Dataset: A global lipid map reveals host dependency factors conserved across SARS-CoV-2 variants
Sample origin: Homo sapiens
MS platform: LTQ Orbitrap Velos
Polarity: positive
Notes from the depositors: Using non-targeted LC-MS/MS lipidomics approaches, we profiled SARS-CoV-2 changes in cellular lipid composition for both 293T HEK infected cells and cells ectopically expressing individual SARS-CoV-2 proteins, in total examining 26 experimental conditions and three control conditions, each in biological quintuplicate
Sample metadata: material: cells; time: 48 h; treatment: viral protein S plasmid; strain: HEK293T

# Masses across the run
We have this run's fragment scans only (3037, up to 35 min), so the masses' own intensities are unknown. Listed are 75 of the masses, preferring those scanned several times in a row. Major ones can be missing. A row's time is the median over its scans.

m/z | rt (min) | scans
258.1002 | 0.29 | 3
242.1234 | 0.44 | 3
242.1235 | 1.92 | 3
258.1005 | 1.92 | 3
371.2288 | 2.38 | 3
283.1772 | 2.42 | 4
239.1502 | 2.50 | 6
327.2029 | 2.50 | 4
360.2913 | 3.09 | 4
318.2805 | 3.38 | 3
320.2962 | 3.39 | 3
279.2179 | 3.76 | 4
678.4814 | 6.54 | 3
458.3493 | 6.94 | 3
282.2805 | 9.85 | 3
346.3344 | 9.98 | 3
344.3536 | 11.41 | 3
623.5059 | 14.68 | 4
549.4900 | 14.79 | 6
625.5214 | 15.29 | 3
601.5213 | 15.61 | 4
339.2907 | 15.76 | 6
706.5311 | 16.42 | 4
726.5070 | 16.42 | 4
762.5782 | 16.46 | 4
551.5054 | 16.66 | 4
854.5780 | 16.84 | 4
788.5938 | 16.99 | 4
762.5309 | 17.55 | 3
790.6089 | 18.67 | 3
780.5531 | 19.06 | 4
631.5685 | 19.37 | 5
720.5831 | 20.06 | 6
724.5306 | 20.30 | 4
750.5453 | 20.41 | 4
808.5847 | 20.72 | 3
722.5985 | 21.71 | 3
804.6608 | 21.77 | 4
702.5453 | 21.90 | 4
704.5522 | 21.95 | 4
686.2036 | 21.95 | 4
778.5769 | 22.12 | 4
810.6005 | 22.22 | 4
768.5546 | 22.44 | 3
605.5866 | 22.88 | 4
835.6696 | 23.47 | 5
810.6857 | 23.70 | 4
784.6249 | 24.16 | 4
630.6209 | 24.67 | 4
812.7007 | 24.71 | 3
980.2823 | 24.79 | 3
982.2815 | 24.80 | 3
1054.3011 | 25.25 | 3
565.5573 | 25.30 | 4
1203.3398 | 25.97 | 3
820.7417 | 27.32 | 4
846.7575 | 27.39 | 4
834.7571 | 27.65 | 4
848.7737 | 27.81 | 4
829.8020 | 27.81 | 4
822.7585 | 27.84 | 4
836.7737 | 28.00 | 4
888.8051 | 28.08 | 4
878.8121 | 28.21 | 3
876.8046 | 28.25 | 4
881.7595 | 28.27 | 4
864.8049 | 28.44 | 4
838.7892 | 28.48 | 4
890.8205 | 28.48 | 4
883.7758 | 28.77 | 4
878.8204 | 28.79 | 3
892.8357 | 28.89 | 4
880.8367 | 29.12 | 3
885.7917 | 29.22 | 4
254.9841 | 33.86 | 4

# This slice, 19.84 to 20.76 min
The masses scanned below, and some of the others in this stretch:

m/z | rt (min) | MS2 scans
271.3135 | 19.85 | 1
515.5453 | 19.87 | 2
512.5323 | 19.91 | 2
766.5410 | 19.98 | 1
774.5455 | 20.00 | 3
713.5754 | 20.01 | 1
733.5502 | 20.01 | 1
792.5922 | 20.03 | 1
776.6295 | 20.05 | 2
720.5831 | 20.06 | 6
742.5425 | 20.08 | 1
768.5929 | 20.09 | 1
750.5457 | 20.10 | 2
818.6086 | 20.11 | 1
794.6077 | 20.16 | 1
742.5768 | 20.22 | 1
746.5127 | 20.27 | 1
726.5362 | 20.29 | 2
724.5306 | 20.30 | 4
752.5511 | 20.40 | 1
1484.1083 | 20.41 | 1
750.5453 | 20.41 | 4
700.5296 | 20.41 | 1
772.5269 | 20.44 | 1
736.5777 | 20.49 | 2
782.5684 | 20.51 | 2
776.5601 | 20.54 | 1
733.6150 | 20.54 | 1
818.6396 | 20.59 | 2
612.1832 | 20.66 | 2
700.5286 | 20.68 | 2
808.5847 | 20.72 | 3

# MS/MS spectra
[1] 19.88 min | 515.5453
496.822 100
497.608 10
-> Reads as inorganic or metal-containing ion.

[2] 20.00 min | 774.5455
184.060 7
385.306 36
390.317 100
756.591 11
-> Tentative composition C45H77NO7P+. This scan alone may not settle the call.
Peak formulas, by exact mass: 390.317: C28H40N+

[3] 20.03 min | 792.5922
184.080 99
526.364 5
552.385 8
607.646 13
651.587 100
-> Tentative composition C46H83NO7P+. This scan alone may not settle the call.

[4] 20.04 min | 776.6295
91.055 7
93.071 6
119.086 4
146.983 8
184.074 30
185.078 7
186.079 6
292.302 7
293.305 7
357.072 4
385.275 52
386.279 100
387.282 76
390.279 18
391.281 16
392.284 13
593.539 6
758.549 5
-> Low-mass fragments fit 93.071 C7H9+, 91.055 C7H7+.

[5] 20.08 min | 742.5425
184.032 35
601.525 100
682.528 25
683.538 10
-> Lipid: PE 36:3 (C41H76NO8P, [M+H]+).

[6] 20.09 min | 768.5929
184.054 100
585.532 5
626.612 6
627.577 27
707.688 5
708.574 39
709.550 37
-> Tentative composition C44H83NO7P+. This scan alone may not settle the call.

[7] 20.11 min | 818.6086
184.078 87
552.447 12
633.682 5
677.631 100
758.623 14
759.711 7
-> Tentative composition C48H85NO7P+.

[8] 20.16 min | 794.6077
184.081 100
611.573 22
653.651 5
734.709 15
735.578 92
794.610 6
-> Tentative composition C46H85NO7P+. This scan alone may not settle the call.

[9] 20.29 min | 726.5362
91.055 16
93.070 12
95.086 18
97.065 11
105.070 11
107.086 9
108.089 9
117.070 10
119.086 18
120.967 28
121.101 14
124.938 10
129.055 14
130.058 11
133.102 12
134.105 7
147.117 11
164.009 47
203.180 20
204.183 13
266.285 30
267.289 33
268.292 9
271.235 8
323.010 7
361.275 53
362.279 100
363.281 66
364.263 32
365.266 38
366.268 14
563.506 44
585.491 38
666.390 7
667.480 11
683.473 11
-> Ion formula C41H75NO7P+; adduct and structure open. What was isolated is the M+2 isotope of that ion.

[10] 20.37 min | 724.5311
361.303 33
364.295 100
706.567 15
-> Ion formula C41H75NO7P+; adduct and structure open. This scan alone may not settle the call.

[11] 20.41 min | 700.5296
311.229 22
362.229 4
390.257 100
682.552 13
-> Tentative composition C39H75NO7P+. This scan alone may not settle the call. Some main peaks are unassigned, so the spectrum may be mixed.

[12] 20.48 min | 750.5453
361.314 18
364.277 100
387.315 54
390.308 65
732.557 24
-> Tentative composition C43H77NO7P+. This scan alone may not settle the call.
Peak formulas, by exact mass: 387.315: C25H41NO2+•

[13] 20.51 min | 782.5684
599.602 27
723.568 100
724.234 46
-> Tentative composition C42H82NNaO8P+. This scan alone may not settle the call.

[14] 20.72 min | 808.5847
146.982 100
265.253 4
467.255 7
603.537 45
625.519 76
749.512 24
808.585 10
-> Ion formula C44H84NNaO8P+; adduct and structure open. Likely class: Glycerophospholipids.
Peak formulas, by exact mass: 146.982: C2H5NaO4P+ | 265.253: C18H33O+ | 467.255: C23H41NaO6P+ | 749.512: C41H75NaO8P+ (loss of C3H9N) | 808.585: C44H84NNaO8P+ precursor

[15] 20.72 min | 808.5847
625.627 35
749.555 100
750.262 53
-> Ion formula C44H84NNaO8P+; adduct and structure open. This scan alone may not settle the call.

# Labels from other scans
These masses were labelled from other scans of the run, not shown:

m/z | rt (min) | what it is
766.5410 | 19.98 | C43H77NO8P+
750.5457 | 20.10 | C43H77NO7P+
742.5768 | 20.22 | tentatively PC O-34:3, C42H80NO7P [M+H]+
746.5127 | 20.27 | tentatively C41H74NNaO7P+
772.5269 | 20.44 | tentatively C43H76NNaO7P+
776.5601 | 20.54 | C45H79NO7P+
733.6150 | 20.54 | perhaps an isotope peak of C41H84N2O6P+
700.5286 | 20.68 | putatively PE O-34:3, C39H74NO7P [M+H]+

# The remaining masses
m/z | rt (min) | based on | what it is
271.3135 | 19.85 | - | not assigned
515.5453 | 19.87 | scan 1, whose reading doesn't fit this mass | not assigned
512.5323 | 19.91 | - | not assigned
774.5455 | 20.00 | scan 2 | tentatively C45H77NO7P+
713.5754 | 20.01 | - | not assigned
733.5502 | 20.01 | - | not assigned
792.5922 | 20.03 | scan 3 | tentatively C46H83NO7P+
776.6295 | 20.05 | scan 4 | not assigned
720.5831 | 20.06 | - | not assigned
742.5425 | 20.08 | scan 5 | PE 36:3, C41H76NO8P [M+H]+
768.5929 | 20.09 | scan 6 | tentatively C44H83NO7P+
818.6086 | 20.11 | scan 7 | tentatively C48H85NO7P+
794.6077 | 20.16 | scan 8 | tentatively C46H85NO7P+
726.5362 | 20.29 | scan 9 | perhaps an isotope peak of C41H75NO7P+
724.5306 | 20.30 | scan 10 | probably C41H75NO7P+
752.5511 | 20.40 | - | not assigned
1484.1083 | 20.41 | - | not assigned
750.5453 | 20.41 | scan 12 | tentatively C43H77NO7P+
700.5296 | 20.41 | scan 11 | tentatively C39H75NO7P+ (the spectrum may be mixed)
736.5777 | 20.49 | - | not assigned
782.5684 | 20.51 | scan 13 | tentatively C42H82NNaO8P+
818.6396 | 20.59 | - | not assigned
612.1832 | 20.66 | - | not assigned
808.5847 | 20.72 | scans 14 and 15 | C44H84NNaO8P+